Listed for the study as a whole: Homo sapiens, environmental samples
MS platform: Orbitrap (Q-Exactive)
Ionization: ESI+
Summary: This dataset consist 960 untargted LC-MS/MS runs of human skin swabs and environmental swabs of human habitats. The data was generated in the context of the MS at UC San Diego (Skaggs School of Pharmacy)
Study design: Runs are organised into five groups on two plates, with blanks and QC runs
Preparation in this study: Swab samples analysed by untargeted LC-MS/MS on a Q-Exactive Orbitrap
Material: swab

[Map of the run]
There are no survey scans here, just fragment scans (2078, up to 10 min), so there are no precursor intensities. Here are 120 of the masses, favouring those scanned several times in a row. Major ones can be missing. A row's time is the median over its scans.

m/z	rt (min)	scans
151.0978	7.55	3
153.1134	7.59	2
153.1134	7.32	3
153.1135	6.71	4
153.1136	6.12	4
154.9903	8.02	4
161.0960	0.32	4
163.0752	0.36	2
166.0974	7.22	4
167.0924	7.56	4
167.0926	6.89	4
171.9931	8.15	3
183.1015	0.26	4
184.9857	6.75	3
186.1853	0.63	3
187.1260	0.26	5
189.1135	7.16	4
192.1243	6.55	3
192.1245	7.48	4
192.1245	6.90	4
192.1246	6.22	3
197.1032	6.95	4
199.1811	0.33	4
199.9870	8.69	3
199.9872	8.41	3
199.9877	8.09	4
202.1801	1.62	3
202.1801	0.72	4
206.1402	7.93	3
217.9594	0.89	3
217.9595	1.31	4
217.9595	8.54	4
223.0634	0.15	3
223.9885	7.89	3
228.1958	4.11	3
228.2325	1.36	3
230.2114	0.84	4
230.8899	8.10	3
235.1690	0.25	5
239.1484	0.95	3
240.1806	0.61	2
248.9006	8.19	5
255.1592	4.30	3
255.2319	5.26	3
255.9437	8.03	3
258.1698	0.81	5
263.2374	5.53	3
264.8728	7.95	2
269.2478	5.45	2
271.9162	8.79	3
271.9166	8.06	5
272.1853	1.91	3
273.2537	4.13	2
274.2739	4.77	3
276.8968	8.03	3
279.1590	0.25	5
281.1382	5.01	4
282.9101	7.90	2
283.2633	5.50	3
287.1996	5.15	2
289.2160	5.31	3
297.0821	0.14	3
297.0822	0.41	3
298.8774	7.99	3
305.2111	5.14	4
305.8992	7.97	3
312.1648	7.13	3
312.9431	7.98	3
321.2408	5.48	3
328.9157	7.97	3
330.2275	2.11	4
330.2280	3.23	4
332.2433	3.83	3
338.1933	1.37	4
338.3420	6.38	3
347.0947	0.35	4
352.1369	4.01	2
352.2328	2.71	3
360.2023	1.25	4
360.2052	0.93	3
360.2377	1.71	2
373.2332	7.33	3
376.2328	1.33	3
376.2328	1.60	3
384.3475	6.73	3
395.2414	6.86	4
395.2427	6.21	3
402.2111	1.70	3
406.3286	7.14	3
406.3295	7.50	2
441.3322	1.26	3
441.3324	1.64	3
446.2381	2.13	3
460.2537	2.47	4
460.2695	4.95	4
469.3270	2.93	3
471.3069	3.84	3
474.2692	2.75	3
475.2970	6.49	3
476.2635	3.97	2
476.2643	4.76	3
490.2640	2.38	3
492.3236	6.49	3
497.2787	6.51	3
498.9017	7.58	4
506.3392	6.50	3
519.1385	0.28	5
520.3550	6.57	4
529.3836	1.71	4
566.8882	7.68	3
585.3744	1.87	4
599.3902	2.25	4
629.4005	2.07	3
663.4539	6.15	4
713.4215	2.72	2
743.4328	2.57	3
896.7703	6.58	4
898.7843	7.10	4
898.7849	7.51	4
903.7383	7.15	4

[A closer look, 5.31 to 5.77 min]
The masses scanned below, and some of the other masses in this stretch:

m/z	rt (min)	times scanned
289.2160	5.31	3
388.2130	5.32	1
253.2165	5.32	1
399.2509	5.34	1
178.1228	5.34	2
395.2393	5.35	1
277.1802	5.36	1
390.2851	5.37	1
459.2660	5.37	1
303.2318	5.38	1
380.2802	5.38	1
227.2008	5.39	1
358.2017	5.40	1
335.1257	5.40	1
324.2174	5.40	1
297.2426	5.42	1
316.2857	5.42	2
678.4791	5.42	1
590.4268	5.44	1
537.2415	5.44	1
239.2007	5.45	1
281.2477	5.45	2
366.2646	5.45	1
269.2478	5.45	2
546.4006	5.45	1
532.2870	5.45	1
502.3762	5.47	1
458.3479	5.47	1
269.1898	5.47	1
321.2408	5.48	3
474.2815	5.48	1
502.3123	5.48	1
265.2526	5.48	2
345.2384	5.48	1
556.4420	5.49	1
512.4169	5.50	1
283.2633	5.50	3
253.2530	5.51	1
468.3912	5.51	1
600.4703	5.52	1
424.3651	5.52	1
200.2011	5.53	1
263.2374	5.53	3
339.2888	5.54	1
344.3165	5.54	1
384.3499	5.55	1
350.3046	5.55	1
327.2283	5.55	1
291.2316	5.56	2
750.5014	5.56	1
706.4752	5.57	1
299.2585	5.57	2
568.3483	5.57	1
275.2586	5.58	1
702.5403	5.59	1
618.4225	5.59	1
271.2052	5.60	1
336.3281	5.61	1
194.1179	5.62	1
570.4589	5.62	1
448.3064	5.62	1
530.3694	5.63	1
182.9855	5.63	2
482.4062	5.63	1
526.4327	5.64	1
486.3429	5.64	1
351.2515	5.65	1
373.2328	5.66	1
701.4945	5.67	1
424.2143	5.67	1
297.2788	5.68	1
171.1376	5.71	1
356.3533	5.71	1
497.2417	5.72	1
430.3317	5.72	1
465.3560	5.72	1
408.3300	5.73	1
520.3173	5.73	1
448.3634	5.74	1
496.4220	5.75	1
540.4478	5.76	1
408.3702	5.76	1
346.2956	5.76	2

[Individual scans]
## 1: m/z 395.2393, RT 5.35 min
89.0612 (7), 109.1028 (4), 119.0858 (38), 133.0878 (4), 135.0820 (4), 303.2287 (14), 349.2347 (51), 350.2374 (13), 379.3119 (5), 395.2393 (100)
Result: Losses from the precursor: CH2O2 to 349.2347. Fragments with one fitting formula: 119.0858 C9H11+. Formula: undetermined. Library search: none.

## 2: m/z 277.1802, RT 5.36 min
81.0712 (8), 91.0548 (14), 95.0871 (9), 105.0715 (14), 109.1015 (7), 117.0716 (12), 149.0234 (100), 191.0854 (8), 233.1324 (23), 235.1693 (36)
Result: Composition C17H25O3+; not identified further. A better scan would help confirm this. Estimated probability 0.97.
Annotated peaks: 91.0548 = C7H7+ | 109.1015 = C8H13+ | 149.0234 = C8H5O3+ | 235.1693 = C15H23O2+ (loss of C2H2O)

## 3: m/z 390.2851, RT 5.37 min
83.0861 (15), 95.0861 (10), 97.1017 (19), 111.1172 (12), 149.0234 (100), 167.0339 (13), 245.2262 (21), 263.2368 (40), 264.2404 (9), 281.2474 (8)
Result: Likely formula C20H36O6 ([M+NH4]+, ion C20H40NO6+). A better scan would help confirm this. Estimated probability 0.83.
Annotated peaks: 83.0861 = C6H11+ | 95.0861 = C7H11+ | 97.1017 = C7H13+ | 111.1172 = C8H15+ | 149.0234 = C8H5O3+ | 167.0339 = C8H7O4+ | 245.2262 = C18H29+ | 263.2368 = C18H31O+ | 281.2474 = C18H33O2+

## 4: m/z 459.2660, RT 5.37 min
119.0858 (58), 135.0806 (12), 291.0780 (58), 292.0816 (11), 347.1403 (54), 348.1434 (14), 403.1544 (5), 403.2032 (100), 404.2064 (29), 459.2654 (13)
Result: Losses from the precursor: C4H8 to 403.2032. Fragments with one fitting formula: 119.0858 C9H11+. Formula candidates: C27H40O4P+, score 0.23. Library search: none.

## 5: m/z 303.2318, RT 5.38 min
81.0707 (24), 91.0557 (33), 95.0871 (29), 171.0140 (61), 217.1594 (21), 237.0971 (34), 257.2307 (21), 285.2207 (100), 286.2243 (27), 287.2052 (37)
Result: Fragments with one fitting formula: 81.0707 C6H9+. Formula: undetermined. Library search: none.

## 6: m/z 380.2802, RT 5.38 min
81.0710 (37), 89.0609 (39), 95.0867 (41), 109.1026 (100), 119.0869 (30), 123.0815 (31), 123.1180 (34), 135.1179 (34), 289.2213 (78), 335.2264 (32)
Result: Tentative composition C22H38NO4+. Estimated probability 0.83.
Annotated peaks: 81.0710 = C6H9+ | 95.0867 = C7H11+ | 119.0869 = C9H11+ | 123.0815 = C8H11O+ | 135.1179 = C10H15+

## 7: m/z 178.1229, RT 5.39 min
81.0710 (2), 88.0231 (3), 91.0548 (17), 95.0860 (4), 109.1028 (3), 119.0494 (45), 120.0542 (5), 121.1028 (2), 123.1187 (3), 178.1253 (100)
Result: Losses from the precursor: C3H9N to 119.0494. Formula candidates: C11H16NO+, score 0.77. If right, neutral C11H15NO, [M+H]+. If C11H16NO+: fragment formulas: 119.0494 C8H7O+, 95.0860 C7H11+, 91.0548 C7H7+, 81.0710 C6H9+. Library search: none.

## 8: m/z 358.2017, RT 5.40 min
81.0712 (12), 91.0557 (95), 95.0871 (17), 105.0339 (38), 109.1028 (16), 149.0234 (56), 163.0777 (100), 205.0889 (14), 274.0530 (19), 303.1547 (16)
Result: Tentative composition C21H28NO4+. The call may need more than this one scan.

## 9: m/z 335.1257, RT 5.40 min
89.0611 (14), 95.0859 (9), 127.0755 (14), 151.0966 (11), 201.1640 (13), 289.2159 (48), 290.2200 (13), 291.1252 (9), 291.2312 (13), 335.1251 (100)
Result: Composition C19H20NaO4+; not identified further. Another ion of the same compound would help confirm this.

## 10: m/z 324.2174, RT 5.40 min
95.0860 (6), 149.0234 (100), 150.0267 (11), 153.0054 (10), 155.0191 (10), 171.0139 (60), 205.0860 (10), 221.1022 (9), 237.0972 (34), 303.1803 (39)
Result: Likely formula C18H26O4 ([M+NH4]+, ion C18H30NO4+).

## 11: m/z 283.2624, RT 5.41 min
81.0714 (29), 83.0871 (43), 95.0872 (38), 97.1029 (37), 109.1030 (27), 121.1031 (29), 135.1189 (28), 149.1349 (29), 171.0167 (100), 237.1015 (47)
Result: Tentative composition C18H35O2+. A better scan would help confirm this. Much of the strong signal is not assigned to this ion.

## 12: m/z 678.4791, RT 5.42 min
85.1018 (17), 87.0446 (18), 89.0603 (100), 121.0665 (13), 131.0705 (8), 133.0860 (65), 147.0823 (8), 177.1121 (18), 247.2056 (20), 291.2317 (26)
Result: Tentatively CCCCCCCCCc1ccc(OCCOCCOCCOCCOCCOCCOCCOCCOCCOCCO)cc1 or a related isomer (C35H64O11, [M+NH4]+). Estimated probability 0.52.
Structure candidates for C35H64O11 [M+NH4]+, most likely first: CCCCCCCCCc1ccc(OCCOCCOCCOCCOCCOCCOCCOCCOCCOCCO)cc1 (0.18) | CCCCCCC(C)(C)c1ccc(OCCOCCOCCOCCOCCOCCOCCOCCOCCOCCO)cc1 (0.14) | CC(C)CC(C)CC(C)c1ccc(OCCOCCOCCOCCOCCOCCOCCOCCOCCOCCO)cc1 (0.06) | something else (0.62)
Annotated peaks: 85.1018 = C6H13+ | 87.0446 = C4H7O2+ | 89.0603 = C4H9O2+ | 131.0705 = C6H11O3+ | 133.0860 = C6H13O3+ | 177.1121 = C8H17O4+ | 247.2056 = C17H27O+ | 291.2317 = C19H31O2+

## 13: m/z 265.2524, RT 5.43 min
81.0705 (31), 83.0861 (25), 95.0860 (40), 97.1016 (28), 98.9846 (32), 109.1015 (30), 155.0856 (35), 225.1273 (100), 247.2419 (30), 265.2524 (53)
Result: Composition C18H33O+; not identified further. Estimated probability 1.00.
Annotated peaks: 81.0705 = C6H9+ | 83.0861 = C6H11+ | 95.0860 = C7H11+ | 97.1016 = C7H13+ | 109.1015 = C8H13+ | 247.2419 = C18H31+ (loss of H2O) | 265.2524 = precursor

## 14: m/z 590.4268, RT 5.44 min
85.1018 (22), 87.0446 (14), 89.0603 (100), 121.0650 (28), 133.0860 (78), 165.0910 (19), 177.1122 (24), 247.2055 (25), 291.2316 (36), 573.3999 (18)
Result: Tentatively CCCCCCCCCc1ccc(OCCOCCOCCOCCOCCOCCOCCOCCO)cc1 or a related isomer (C31H56O9, [M+NH4]+). Estimated probability 0.52.
Structure candidates for C31H56O9 [M+NH4]+, most likely first: CCCCCCCCCc1ccc(OCCOCCOCCOCCOCCOCCOCCOCCO)cc1 (0.30) | CCCCCCC(C)(C)c1ccc(OCCOCCOCCOCCOCCOCCOCCOCCO)cc1 (0.20) | something else (0.50)
Annotated peaks: 85.1018 = C6H13+ | 87.0446 = C4H7O2+ | 121.0650 = C8H9O+ | 165.0910 = C10H13O2+ | 247.2055 = C17H27O+ | 291.2316 = C19H31O2+ | 573.3999 = C31H57O9+ (loss of NH3)

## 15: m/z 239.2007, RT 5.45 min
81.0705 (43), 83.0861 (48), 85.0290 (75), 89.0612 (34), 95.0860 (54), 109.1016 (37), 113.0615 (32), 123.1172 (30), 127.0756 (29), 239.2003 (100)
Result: Composition C15H27O2+; not identified further.

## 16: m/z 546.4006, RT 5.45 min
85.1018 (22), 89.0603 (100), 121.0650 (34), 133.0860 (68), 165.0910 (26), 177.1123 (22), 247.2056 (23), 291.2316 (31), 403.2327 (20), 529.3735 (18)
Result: Tentatively CCCCCCCCCc1ccc(OCCOCCOCCOCCOCCOCCOCCO)cc1 or a related isomer (C29H52O8, [M+NH4]+). Estimated probability 0.52.
Structure candidates for C29H52O8 [M+NH4]+, most likely first: CCCCCCCCCc1ccc(OCCOCCOCCOCCOCCOCCOCCO)cc1 (0.22) | CCCCCCC(C)(C)c1ccc(OCCOCCOCCOCCOCCOCCOCCO)cc1 (0.18) | something else (0.60)
Annotated peaks: 85.1018 = C6H13+ | 121.0650 = C8H9O+ | 165.0910 = C10H13O2+ | 247.2056 = C17H27O+ | 291.2316 = C19H31O2+ | 403.2327 = C20H35O8+ | 529.3735 = C29H53O8+ (loss of NH3)

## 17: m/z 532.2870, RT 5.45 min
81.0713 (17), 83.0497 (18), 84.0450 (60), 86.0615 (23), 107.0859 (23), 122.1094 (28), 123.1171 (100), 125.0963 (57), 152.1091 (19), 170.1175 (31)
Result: Fragments with one fitting formula: 107.0859 C8H11+, 84.0450 C4H6NO+, 83.0497 C5H7O+. Formula: undetermined. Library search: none.

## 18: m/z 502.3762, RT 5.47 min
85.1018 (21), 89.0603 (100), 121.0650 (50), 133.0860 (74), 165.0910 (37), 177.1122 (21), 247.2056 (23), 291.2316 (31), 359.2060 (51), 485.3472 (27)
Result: Likely formula C27H48O7 ([M+NH4]+, ion C27H52NO7+). Estimated probability 0.99.
Structure candidates for C27H48O7 [M+NH4]+, most likely first: CCCCCCC(C)(C)c1ccc(OCCOCCOCCOCCOCCOCCO)cc1 (0.21) | CCCCCCCCCc1ccc(OCCOCCOCCOCCOCCOCCO)cc1 (0.14) | something else (0.65)
Annotated peaks: 85.1018 = C6H13+ | 121.0650 = C8H9O+ | 165.0910 = C10H13O2+ | 247.2056 = C17H27O+ | 359.2060 = C18H31O7+ | 485.3472 = C27H49O7+ (loss of NH3)

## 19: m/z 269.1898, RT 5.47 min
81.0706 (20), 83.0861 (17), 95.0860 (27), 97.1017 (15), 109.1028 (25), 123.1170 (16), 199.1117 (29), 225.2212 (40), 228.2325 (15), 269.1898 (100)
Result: Tentative composition C19H25O+. A better scan would help confirm this. Estimated probability 0.75.
Annotated peaks: 81.0706 = C6H9+ | 83.0861 = C6H11+ | 95.0860 = C7H11+ | 97.1017 = C7H13+ | 199.1117 = C14H15O+ (loss of C5H10) | 269.1898 = precursor

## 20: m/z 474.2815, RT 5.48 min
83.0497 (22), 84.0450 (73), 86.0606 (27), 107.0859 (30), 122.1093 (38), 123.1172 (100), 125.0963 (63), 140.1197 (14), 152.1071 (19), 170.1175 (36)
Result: Likely formula C22H36N2O8 ([M+NH4]+, ion C22H40N3O8+). Another ion of the same compound would help confirm this. Estimated probability 0.83.
Annotated peaks: 83.0497 = C5H7O+ | 84.0450 = C4H6NO+ | 86.0606 = C4H8NO+ | 107.0859 = C8H11+ | 125.0963 = C8H13O+ | 152.1071 = C9H14NO+ | 170.1175 = C9H16NO2+

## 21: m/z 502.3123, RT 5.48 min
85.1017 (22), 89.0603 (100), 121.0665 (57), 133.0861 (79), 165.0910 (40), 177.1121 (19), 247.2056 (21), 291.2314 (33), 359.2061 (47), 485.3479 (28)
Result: Fragments with one fitting formula: 89.0603 C4H9O2+, 85.1017 C6H13+. Formula: undetermined. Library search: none.

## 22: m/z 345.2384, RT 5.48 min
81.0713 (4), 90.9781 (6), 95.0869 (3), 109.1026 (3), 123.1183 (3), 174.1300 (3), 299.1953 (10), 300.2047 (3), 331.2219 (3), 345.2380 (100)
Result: Formula: undetermined. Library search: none.

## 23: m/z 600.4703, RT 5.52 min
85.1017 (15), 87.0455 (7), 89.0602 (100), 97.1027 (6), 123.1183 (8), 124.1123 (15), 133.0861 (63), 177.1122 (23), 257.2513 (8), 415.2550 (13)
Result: Likely Polidocanol, CCCCCCCCCCCCOCCOCCOCCOCCOCCOCCOCCOCCOCCO or a close isomer (C30H62O10, [M+NH4]+). A better scan would help confirm this. Estimated probability 0.72.
Annotated peaks: 85.1017 = C6H13+ | 89.0602 = C4H9O2+ | 133.0861 = C6H13O3+ | 177.1122 = C8H17O4+ | 415.2550 = C18H39O10+

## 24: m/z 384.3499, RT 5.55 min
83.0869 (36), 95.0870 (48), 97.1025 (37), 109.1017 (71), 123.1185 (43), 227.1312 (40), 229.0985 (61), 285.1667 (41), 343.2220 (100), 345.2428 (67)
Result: Fragments with one fitting formula: 109.1017 C8H13+. Formula: undetermined. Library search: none.

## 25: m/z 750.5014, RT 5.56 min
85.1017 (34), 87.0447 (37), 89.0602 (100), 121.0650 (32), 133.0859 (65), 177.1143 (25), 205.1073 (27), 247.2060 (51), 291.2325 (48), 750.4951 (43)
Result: Tentatively CCCCCCCCCc1ccc(OCCOCCOCCOCCOCCOCCOCCOCCOCCOCCOCCC(=O)O)cc1 or a related isomer (C38H68O13, [M+NH4]+). Estimated probability 0.52.
Structure candidates for C38H68O13 [M+NH4]+, most likely first: CCCCCCCCCc1ccc(OCCOCCOCCOCCOCCOCCOCCOCCOCCOCCOCCC(=O)O)cc1 (0.28) | CCCCCCCCCc1ccc(OCCOCCOCCOCCOCCOCCOCCOCCOCCOCCOCC(=O)OC)cc1 (0.06) | something else (0.66)
Annotated peaks: 85.1017 = C6H13+ | 87.0447 = C4H7O2+ | 89.0602 = C4H9O2+ | 121.0650 = C8H9O+ | 133.0859 = C6H13O3+ | 205.1073 = C9H17O5+ | 247.2060 = C17H27O+ | 291.2325 = C19H31O2+ | 750.4951 = precursor

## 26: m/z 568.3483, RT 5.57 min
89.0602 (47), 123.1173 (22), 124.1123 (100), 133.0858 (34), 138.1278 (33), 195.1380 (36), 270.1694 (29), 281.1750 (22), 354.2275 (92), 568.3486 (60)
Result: Tentative composition C30H50NO9+. The call may need more than this one scan. Estimated probability 0.54.
Annotated peaks: 89.0602 = C4H9O2+ | 133.0858 = C6H13O3+ | 195.1380 = C12H19O2+ | 270.1694 = C14H24NO4+ | 281.1750 = C16H25O4+ | 354.2275 = C19H32NO5+ | 568.3486 = precursor

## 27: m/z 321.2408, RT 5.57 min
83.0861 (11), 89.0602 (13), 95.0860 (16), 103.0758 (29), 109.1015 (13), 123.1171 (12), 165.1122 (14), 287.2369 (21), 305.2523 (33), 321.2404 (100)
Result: Likely formula C18H34O3 ([M+Na]+, ion C18H34NaO3+). Estimated probability 0.74.
Structure candidates for C18H34O3 [M+Na]+, most likely first: FA 18:1+1O, CCCCCCCCC1OC1CCCCCCCC(=O)O (0.10) | something else (0.90)
Annotated peaks: 83.0861 = C6H11+ | 95.0860 = C7H11+ | 103.0758 = C5H11O2+ | 109.1015 = C8H13+ | 321.2404 = precursor

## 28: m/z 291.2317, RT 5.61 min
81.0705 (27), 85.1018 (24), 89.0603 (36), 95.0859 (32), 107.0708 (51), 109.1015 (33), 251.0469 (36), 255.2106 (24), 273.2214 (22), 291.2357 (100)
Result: Losses from the precursor: H2O to 273.2214, 2 H2O to 255.2106. Fragments with one fitting formula: 109.1015 C8H13+, 95.0859 C7H11+, 89.0603 C4H9O2+, 85.1018 C6H13+, 81.0705 C6H9+. Formula: undetermined. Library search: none.

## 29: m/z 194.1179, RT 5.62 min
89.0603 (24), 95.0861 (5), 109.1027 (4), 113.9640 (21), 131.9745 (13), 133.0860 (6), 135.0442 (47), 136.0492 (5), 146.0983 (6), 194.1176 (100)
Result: Composition C11H16NO2+; not identified further. A better scan would help confirm this. Estimated probability 0.98.
Annotated peaks: 95.0861 = C7H11+ (loss of C4H5NO2) | 135.0442 = C8H7O2+ (loss of C3H9N) | 194.1176 = precursor

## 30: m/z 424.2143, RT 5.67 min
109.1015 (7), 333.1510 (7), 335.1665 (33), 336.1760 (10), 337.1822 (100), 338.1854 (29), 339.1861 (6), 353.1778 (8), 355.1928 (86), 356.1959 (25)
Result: Fragments with one fitting formula: 109.1015 C8H13+. Formula: undetermined. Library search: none.

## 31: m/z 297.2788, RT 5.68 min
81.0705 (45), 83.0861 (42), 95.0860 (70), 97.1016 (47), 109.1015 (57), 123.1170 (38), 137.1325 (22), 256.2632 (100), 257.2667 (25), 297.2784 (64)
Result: Likely formula C19H36O2 ([M+H]+, ion C19H37O2+). Estimated probability 0.84.
Annotated peaks: 81.0705 = C6H9+ | 83.0861 = C6H11+ | 95.0860 = C7H11+ | 97.1016 = C7H13+ | 109.1015 = C8H13+ | 137.1325 = C10H17+ | 297.2784 = precursor

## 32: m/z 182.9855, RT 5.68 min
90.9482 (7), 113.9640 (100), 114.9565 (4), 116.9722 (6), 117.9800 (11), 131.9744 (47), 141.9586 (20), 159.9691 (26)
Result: Likely inorganic or metal-containing ion. Estimated probability 0.80.

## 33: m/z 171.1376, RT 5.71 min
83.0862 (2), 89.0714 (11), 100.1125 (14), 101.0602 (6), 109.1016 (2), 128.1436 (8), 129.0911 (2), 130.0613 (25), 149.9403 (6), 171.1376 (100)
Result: Tentative composition C10H19O2+. May be an in-source fragment.

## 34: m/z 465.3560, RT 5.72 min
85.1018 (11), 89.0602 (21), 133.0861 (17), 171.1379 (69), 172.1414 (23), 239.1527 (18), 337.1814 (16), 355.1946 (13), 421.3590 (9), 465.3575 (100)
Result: Fragments with one fitting formula: 89.0602 C4H9O2+, 85.1018 C6H13+. Formula: undetermined. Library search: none.

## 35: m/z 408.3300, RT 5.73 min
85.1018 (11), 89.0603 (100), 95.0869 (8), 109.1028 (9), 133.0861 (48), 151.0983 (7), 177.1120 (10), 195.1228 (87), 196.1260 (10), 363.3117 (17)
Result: Tentatively 2-[2-[2-(2-dodecoxyethoxy)ethoxy]ethoxy]ethyl formate, CCCCCCCCCCCCOCCOCCOCCOCCOC=O or a related isomer (C21H42O6, [M+NH4]+). Estimated probability 0.54.
Annotated peaks: 85.1018 = C6H13+ | 195.1228 = C8H19O5+ | 363.3117 = C20H43O5+ (loss of CH3NO)

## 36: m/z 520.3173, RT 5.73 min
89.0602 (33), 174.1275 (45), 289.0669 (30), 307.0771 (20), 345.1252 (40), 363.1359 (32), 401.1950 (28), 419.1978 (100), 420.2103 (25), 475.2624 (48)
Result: Losses from the precursor: C2H7N to 475.2624. Fragments with one fitting formula: 174.1275 C12H16N+, 89.0602 C4H9O2+. Formula: undetermined. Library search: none.

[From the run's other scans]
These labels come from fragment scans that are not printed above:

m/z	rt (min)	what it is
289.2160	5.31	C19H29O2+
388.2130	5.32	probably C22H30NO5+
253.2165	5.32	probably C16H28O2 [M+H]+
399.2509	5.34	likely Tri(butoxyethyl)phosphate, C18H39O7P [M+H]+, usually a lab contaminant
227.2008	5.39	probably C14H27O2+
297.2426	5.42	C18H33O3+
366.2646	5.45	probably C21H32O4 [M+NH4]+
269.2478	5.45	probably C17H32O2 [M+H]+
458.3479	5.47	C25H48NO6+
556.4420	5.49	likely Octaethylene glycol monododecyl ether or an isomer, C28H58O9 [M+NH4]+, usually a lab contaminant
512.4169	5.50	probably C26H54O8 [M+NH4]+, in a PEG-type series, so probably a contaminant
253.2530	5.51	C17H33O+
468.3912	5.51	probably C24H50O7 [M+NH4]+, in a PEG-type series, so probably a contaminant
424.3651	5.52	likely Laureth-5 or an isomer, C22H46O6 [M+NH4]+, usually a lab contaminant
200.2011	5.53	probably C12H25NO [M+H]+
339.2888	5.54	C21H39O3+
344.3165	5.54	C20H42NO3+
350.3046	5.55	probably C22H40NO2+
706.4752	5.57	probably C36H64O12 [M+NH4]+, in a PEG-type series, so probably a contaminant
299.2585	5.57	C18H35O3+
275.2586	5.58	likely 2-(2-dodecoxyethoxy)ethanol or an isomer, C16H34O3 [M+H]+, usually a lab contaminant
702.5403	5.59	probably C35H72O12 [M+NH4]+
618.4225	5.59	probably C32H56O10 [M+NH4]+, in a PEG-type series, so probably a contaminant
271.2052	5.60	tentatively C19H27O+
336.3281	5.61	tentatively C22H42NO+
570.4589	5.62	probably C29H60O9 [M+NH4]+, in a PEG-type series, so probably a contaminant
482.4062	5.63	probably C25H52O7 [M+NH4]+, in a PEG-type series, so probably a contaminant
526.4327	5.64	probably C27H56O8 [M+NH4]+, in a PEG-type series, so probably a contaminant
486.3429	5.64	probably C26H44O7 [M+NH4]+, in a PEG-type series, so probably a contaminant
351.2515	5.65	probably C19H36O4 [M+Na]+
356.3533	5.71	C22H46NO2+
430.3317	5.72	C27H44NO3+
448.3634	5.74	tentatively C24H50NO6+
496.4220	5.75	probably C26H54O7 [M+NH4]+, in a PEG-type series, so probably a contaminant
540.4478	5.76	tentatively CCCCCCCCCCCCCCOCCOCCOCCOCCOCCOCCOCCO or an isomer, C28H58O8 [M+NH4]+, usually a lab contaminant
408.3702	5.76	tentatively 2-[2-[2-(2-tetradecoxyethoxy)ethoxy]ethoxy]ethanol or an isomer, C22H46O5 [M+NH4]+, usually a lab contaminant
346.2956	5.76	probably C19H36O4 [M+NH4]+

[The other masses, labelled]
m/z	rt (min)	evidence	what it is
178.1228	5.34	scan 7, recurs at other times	no label (perhaps background, or a peak's tail)
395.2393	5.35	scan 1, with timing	probably [M+Na]+ of the molecule that gives 390.2851 (C20H36O6)
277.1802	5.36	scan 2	probably C17H25O3+
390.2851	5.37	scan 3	probably C20H36O6 [M+NH4]+
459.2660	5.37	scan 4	no label
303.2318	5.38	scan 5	no label
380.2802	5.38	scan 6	tentatively C22H38NO4+
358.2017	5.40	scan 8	tentatively C21H28NO4+
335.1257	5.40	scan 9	probably C19H20NaO4+
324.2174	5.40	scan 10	probably C18H26O4 [M+NH4]+
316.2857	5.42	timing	probably [M+NH4]+ of the molecule that gives 321.2408 (C18H34O3)
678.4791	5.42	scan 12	tentatively CCCCCCCCCc1ccc(OCCOCCOCCOCCOCCOCCOCCOCCOCCOCCO)cc1 or an isomer, C35H64O11 [M+NH4]+, usually a lab contaminant
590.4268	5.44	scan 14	tentatively CCCCCCCCCc1ccc(OCCOCCOCCOCCOCCOCCOCCOCCO)cc1 or an isomer, C31H56O9 [M+NH4]+, usually a lab contaminant
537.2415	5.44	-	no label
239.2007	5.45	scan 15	probably C15H27O2+
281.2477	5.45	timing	probably [M+H-H2O]+ of the molecule that gives 321.2408 (C18H34O3)
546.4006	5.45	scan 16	tentatively CCCCCCCCCc1ccc(OCCOCCOCCOCCOCCOCCOCCO)cc1 or an isomer, C29H52O8 [M+NH4]+, usually a lab contaminant
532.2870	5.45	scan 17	no label
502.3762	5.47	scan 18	probably C27H48O7 [M+NH4]+, in a PEG-type series, so probably a contaminant
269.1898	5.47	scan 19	tentatively C19H25O+
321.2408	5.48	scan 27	probably C18H34O3 [M+Na]+
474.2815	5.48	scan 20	probably C22H36N2O8 [M+NH4]+
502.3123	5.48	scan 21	no label
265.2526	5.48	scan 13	C18H33O+
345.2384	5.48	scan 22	no label
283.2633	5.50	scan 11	tentatively C18H35O2+ (the spectrum may be mixed)
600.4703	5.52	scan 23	likely Polidocanol or an isomer, C30H62O10 [M+NH4]+, usually a lab contaminant
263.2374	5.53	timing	probably [M+H-2H2O]+ of the molecule that gives 321.2408 (C18H34O3)
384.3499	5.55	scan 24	no label
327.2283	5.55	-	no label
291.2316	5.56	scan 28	no label
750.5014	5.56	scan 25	tentatively CCCCCCCCCc1ccc(OCCOCCOCCOCCOCCOCCOCCOCCOCCOCCOCCC(=O)O)cc1 or an isomer, C38H68O13 [M+NH4]+, usually a lab contaminant
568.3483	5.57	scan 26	tentatively C30H50NO9+
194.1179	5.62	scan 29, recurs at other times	probably C11H16NO2+ (perhaps background, or a peak's tail)
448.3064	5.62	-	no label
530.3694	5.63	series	probably a PEG-type polymer or detergent, in a series 44.026 Da apart in neutral mass
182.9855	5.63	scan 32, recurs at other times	probably an inorganic or metal-containing ion (perhaps background, or a peak's tail)
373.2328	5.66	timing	probably [M+2Na-H]+ of the molecule that gives 351.2515 (C19H36O4)
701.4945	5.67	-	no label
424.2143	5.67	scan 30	no label
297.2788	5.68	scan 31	probably C19H36O2 [M+H]+
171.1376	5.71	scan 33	tentatively C10H19O2+
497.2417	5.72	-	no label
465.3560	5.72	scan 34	no label
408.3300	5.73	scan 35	tentatively 2-[2-[2-(2-dodecoxyethoxy)ethoxy]ethoxy]ethyl formate or an isomer, C21H42O6 [M+NH4]+, usually a lab contaminant
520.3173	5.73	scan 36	no label

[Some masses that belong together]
- At 5.37 min, 2 masses probably come from one molecule, C20H36O6: 390.2851 [M+NH4]+ and 395.2393 [M+Na]+.
- At 5.48 min, 4 masses probably come from one molecule, C18H34O3: 321.2408 [M+Na]+, 316.2857 [M+NH4]+, 281.2477 [M+H-H2O]+ and 263.2374 [M+H-2H2O]+.
- At 5.65 min, 2 masses probably come from one molecule, C19H36O4: 351.2515 [M+Na]+ and 373.2328 [M+2Na-H]+.